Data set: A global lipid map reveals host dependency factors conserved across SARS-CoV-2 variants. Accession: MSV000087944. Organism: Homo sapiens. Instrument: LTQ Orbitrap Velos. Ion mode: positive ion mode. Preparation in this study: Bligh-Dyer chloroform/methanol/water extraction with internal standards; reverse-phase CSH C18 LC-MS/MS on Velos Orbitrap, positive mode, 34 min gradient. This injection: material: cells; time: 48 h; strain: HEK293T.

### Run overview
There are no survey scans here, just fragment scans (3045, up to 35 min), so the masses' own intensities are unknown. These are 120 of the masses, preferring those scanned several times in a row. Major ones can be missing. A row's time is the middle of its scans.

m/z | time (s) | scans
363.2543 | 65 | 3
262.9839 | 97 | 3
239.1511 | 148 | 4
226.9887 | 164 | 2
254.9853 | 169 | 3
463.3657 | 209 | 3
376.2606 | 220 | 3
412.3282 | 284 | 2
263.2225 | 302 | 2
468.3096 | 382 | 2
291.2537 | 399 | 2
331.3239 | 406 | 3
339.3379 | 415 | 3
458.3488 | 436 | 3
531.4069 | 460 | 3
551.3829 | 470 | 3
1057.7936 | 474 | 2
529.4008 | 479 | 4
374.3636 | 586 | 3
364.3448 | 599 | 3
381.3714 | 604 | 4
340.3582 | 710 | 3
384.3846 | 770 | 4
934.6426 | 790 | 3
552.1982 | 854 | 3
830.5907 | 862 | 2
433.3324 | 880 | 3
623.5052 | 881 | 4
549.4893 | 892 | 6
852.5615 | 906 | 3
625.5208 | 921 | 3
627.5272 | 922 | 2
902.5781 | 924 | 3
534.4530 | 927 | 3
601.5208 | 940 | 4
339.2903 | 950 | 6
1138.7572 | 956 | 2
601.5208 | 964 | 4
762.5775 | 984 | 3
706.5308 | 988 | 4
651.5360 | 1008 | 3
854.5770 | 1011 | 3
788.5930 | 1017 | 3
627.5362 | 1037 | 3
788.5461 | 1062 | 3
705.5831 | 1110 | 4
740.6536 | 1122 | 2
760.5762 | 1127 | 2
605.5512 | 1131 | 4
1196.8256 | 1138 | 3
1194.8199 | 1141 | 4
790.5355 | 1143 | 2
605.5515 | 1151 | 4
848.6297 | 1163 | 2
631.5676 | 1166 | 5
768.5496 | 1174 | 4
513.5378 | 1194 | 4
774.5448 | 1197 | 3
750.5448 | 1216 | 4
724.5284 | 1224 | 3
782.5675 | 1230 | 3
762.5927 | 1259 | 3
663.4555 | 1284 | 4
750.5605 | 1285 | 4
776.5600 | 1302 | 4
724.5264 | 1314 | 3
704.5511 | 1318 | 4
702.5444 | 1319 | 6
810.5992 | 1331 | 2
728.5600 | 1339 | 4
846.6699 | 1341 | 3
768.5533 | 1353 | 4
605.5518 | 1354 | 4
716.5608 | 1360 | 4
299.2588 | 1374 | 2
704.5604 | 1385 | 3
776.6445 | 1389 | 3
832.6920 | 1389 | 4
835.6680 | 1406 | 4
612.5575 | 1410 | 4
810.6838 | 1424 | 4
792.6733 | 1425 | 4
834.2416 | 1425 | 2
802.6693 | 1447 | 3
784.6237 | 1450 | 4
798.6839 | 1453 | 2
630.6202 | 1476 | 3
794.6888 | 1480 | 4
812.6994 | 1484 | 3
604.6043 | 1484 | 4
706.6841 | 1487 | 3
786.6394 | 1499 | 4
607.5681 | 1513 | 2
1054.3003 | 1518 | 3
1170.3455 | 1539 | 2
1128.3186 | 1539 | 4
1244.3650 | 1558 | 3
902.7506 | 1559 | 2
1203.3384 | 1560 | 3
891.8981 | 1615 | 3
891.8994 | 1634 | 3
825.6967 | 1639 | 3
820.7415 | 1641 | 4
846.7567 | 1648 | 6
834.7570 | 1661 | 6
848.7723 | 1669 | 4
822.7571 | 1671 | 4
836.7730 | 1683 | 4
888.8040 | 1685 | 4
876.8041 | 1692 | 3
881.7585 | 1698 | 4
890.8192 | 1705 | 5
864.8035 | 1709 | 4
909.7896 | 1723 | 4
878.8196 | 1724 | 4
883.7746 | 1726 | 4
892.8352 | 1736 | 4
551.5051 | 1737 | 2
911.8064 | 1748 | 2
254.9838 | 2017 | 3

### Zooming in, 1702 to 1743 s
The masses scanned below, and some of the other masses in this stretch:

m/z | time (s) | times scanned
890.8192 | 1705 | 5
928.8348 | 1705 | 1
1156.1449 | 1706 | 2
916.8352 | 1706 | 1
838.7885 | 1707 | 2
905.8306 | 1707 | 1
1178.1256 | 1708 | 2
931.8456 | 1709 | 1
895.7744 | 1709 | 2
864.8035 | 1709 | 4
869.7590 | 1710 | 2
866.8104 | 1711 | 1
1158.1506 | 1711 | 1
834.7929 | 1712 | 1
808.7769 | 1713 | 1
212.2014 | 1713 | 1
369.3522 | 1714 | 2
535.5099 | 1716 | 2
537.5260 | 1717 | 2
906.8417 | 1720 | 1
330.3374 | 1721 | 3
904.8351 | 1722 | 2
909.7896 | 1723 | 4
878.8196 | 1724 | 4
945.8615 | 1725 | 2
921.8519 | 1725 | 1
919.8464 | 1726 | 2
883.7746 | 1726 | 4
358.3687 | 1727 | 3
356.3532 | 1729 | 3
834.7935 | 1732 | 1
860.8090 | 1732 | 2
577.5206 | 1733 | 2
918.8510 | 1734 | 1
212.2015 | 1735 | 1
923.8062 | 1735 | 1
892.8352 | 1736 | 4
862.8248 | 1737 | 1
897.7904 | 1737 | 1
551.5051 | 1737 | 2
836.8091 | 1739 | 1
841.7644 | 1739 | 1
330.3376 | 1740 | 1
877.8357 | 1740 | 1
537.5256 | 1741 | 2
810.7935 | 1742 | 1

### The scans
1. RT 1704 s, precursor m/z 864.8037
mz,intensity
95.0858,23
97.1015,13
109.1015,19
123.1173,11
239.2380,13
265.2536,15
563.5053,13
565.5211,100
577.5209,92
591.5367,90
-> Level 3: TG 51:1 | C54H102O6 | [M+NH4]+. Sum composition; the individual chains are not resolved.
Fragment ions: 591.5367 C38H71O4+; 577.5209 C37H69O4+; 565.5211 C36H69O4+; 563.5053 C36H67O4+; 265.2536 C18H33O+; 239.2380 C16H31O+; 123.1173 C9H15+; 109.1015 C8H13+; 97.1015 C7H13+; 95.0858 C7H11+

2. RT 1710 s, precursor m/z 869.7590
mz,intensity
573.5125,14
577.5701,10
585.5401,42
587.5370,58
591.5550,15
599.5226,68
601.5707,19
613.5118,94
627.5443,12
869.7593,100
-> Elutes with scan 1, and the two masses fit one molecule, C54H102O6, as [M+NH4]+ there and [M+Na]+ here. So this ion is probably C54H102NaO6+.

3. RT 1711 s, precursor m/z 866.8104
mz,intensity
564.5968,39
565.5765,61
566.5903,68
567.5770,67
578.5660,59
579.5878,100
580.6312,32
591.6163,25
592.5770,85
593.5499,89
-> Best ion formula, uncertain: C54H106NO6+. The selected precursor is its M+2 isotope peak.

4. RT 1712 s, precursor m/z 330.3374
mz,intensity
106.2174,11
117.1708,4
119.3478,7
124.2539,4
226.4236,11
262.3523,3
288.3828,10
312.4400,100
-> Ion formula C20H44NO2+; adduct and structure open. A better scan would help confirm this. Much of the strong signal is not assigned to this ion.

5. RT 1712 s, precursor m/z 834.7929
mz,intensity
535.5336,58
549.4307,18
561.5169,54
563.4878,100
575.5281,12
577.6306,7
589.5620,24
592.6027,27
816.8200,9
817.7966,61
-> Best ion formula, uncertain: C53H104NO5+.

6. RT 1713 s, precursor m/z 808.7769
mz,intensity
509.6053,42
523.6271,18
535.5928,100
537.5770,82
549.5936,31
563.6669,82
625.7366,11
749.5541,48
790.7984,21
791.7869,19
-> Best ion formula, uncertain: C51H102NO5+. A better scan would help confirm this.

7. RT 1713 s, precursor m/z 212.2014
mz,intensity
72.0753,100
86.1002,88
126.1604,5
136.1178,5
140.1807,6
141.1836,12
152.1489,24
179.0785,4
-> Best ion formula, uncertain: C13H26NO+. Much of the strong signal is not assigned to this ion.

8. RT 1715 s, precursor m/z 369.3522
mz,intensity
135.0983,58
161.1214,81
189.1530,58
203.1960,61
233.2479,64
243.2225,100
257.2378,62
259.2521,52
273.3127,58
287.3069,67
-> Ion formula C27H45+; adduct and structure open. A better scan would help confirm this. Much of the strong signal is not assigned to this ion.

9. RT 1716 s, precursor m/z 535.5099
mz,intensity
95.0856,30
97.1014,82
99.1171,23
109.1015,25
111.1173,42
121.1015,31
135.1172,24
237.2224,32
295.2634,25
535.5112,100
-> Best ion formula, uncertain: C35H67O3+. (p = 0.58).
Fragment ions: 535.5112 C35H67O3+ precursor; 295.2634 C19H35O2+; 237.2224 C16H29O+; 135.1172 C10H15+; 121.1015 C9H13+; 111.1173 C8H15+; 109.1015 C8H13+; 99.1171 C7H15+; 97.1014 C7H13+; 95.0856 C7H11+

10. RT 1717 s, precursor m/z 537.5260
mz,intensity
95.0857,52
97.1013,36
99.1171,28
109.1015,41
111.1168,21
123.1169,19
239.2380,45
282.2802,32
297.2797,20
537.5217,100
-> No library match. Candidate ion formulas, none certain: C35H69O3+ 0.79. If right, neutral C35H68O3, [M+H]+. Under C35H69O3+: fragment formulas: 297.2797 C19H37O2+, 239.2380 C16H31O+, 123.1169 C9H15+, 111.1168 C8H15+, 109.1015 C8H13+, 99.1171 C7H15+, 97.1013 C7H13+, 95.0857 C7H11+.

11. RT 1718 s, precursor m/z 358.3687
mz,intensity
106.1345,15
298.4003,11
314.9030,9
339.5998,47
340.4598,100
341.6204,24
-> Ion formula C22H48NO2+; adduct and structure open.

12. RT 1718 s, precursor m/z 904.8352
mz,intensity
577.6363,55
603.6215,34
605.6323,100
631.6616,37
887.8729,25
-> Best ion formula, uncertain: C57H110NO6+.

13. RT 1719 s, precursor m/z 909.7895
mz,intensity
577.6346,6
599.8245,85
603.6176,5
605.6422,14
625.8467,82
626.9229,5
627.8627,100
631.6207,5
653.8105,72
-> Ion formula C57H106NaO6+; adduct and structure open. A better scan would help confirm this. Much of the strong signal is not assigned to this ion.

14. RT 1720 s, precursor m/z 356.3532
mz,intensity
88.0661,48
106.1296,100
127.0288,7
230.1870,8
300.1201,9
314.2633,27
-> Ion formula C22H46NO2+; adduct and structure open. Much of the strong signal is not assigned to this ion.

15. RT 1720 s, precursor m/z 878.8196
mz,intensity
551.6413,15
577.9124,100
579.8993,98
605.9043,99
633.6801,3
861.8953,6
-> Best ion formula, uncertain: C55H108NO6+. Much of the strong signal is not assigned to this ion.

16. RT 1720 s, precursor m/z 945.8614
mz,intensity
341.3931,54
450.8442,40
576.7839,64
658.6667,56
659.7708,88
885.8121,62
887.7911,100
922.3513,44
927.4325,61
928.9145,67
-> Best ion formula, uncertain: C59H113N2O6+. This ion alone may not settle the call.

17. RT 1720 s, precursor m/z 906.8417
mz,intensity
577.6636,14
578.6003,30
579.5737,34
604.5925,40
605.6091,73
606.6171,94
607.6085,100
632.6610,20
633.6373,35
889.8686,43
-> Best ion formula, uncertain: C57H110NO6+. The selected precursor is its M+2 isotope peak.

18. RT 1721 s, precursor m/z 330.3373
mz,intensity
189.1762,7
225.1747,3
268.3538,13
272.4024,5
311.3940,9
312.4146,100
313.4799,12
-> Ion formula C20H44NO2+; adduct and structure open. Much of the strong signal is not assigned to this ion.

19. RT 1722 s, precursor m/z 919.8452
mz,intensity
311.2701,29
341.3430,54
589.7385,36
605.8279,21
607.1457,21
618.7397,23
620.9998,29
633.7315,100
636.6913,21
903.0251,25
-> Ion formula C57H111N2O6+; adduct and structure open. This ion alone may not settle the call.

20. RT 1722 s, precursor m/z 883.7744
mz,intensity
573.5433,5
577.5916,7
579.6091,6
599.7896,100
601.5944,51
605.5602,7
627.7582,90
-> Ion formula C55H104NaO6+; adduct and structure open. A better scan would help confirm this.

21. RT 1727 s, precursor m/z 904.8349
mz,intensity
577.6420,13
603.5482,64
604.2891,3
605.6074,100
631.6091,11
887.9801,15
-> Best ion formula, uncertain: C57H110NO6+.

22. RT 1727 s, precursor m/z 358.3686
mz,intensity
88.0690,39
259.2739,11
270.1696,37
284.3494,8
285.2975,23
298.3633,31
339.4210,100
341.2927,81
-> Best ion formula, uncertain: C22H48NO2+.

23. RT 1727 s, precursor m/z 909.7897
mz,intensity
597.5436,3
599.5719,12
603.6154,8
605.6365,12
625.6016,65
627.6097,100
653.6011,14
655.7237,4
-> Ion formula C57H106NaO6+; adduct and structure open. A better scan would help confirm this.

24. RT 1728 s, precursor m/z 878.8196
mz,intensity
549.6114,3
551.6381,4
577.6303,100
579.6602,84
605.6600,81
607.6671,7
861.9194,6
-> Likely formula C55H104O6 ([M+NH4]+, ion C55H108NO6+). (p = 0.84). Likely class: Glycerolipids.
Fragment ions: 605.6600 C42H85O+; 577.6303 C40H81O+

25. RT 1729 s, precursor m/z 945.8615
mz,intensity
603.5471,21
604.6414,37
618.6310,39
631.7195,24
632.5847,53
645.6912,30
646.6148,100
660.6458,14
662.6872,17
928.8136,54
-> Ion formula C59H113N2O6+; adduct and structure open. This ion alone may not settle the call. (p = 0.92).
Fragment ions: 646.6148 C42H80NO3+; 645.6912 C45H89O+; 632.5847 C37H78NO6+; 604.6414 C41H82NO+; 603.5471 C38H71N2O3+

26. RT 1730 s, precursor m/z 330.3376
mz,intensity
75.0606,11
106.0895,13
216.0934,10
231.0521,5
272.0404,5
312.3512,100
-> Best ion formula, uncertain: C20H44NO2+. Much of the strong signal is not assigned to this ion.

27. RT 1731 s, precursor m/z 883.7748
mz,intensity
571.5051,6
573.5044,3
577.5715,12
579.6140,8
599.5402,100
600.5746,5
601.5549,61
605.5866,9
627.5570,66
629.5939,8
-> Elutes with scan 24, and together they fit one molecule, C55H104O6, as [M+NH4]+ there and [M+Na]+ here. The ion is then C55H104NaO6+.
Fragment ions: 627.5570 C38H75O6+

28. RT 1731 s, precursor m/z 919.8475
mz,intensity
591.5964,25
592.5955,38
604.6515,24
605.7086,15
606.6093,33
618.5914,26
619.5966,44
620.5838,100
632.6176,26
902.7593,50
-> Best ion formula, uncertain: C57H111N2O6+. This ion alone may not settle the call.

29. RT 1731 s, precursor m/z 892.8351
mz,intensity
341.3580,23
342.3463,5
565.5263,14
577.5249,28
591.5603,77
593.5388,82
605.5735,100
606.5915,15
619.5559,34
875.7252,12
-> Ion formula C56H110NO6+; adduct and structure open. (p = 0.91). Likely class: Glycerolipids.
Fragment ions: 619.5559 C39H73NO4+•

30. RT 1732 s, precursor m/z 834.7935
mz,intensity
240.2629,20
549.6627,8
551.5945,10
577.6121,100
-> Best ion formula, uncertain: C53H104NO5+. A better scan would help confirm this.

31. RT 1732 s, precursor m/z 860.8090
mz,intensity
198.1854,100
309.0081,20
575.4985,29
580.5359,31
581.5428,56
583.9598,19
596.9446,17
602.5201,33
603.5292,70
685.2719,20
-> Best ion formula, uncertain: C55H106NO5+.

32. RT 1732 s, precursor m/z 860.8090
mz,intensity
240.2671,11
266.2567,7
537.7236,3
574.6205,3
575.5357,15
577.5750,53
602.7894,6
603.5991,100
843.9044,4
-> Best ion formula, uncertain: C55H106NO5+. A better scan would help confirm this.

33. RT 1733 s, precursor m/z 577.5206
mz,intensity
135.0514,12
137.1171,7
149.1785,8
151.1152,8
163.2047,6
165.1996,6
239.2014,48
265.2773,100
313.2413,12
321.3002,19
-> Best ion formula, uncertain: C37H69O4+. A better scan would help confirm this. Much of the strong signal is not assigned to this ion.

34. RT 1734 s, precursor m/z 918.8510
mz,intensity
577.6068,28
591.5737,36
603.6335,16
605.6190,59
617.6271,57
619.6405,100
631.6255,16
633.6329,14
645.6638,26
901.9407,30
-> Best ion formula, uncertain: C58H112NO6+.
Fragment ions: 619.6405 C42H83O2+; 617.6271 C42H81O2+; 591.5737 C39H75O3+

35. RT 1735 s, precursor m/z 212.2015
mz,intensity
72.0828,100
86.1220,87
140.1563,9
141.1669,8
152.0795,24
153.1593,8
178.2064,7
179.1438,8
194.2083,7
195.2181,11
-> Best ion formula, uncertain: C13H26NO+. A better scan would help confirm this. Much of the strong signal is not assigned to this ion.

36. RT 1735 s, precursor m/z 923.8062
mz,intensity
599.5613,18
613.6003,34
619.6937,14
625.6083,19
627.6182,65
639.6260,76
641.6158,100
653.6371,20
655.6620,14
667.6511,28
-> Ion formula C58H108NaO6+; adduct and structure open. This ion alone may not settle the call.

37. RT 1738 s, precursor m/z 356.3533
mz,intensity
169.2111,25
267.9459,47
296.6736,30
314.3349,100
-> Ion formula C22H46NO2+; adduct and structure open. Much of the strong signal is not assigned to this ion.

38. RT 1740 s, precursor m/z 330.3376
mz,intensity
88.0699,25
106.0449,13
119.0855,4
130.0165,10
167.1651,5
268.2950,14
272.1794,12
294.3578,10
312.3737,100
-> Best ion formula, uncertain: C20H44NO2+. Much of the strong signal is not assigned to this ion.

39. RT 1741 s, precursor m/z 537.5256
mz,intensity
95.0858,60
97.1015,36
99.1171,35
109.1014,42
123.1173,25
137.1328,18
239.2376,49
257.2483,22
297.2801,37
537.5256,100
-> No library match. Candidate ion formulas, none certain: C35H69O3+ 0.85. If right, neutral C35H68O3, [M+H]+. Under C35H69O3+: fragments: 297.2801 C19H37O2+, 257.2483 C16H33O2+, 239.2376 C16H31O+, 137.1328 C10H17+, 123.1173 C9H15+, 109.1014 C8H13+, 99.1171 C7H15+, 97.1015 C7H13+, 95.0858 C7H11+.

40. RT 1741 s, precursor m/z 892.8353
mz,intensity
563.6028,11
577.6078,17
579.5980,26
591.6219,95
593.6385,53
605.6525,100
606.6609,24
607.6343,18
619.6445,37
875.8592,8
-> Ion formula C56H110NO6+; adduct and structure open. A better scan would help confirm this.

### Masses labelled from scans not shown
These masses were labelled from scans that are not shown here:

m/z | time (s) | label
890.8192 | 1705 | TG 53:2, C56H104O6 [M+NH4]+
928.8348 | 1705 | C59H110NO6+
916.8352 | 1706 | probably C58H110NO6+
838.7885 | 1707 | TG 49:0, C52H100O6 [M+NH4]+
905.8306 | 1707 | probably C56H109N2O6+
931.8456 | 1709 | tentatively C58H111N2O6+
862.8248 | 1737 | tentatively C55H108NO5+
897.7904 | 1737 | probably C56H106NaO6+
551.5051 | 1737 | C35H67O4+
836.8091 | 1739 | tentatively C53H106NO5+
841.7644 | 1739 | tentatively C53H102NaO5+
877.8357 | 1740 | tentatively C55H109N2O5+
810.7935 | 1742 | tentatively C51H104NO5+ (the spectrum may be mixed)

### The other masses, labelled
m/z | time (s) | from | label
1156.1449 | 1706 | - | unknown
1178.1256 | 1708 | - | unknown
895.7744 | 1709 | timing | probably [M+Na]+ of the molecule that gives 890.8192 (TG 53:2)
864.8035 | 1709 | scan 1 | TG 51:1, C54H102O6 [M+NH4]+
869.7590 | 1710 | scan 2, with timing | probably [M+Na]+ of the molecule that gives 864.8035 (TG 51:1)
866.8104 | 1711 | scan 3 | perhaps an isotope peak of C54H106NO6+
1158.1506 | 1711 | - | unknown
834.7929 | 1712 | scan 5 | tentatively C53H104NO5+
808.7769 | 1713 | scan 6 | tentatively C51H102NO5+
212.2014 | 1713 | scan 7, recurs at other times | tentatively C13H26NO+ (the spectrum may be mixed) (perhaps background, or a peak's tail)
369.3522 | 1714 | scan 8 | probably C27H45+ (the spectrum may be mixed)
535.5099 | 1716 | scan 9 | tentatively C35H67O3+
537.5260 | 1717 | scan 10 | unknown
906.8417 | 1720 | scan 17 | perhaps an isotope peak of C57H110NO6+
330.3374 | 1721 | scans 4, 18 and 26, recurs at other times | probably C20H44NO2+ (the spectrum may be mixed) (perhaps background, or a peak's tail)
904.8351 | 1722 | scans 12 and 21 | tentatively C57H110NO6+
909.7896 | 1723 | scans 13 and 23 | probably C57H106NaO6+ (the spectrum may be mixed)
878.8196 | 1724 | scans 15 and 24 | probably C55H104O6 [M+NH4]+
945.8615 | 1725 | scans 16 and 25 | tentatively C59H113N2O6+
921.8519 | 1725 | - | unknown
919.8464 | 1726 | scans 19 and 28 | probably C57H111N2O6+
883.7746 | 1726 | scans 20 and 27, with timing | probably [M+Na]+ of the molecule that gives 878.8196 (C55H104O6)
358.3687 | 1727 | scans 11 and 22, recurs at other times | probably C22H48NO2+ (perhaps background, or a peak's tail)
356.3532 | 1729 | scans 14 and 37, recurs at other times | probably C22H46NO2+ (the spectrum may be mixed) (perhaps background, or a peak's tail)
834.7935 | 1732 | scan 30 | tentatively C53H104NO5+
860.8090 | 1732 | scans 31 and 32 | tentatively C55H106NO5+
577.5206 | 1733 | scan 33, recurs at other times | tentatively C37H69O4+ (the spectrum may be mixed) (perhaps background, or a peak's tail)
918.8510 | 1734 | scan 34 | tentatively C58H112NO6+
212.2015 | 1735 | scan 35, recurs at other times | tentatively C13H26NO+ (the spectrum may be mixed) (perhaps background, or a peak's tail)
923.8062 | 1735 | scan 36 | probably C58H108NaO6+
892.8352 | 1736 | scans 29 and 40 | C56H110NO6+
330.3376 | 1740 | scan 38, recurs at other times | tentatively C20H44NO2+ (the spectrum may be mixed) (perhaps background, or a peak's tail)
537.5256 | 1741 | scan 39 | unknown

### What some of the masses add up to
- At 1705 s, 2 masses probably come from one molecule, TG 53:2 (C56H104O6): 890.8192 [M+NH4]+ and 895.7744 [M+Na]+.
- At 1709 s, 2 masses probably come from one molecule, TG 51:1 (C54H102O6): 864.8035 [M+NH4]+ and 869.7590 [M+Na]+.
- At 1724 s, 2 masses probably come from one molecule, C55H104O6: 878.8196 [M+NH4]+ and 883.7746 [M+Na]+.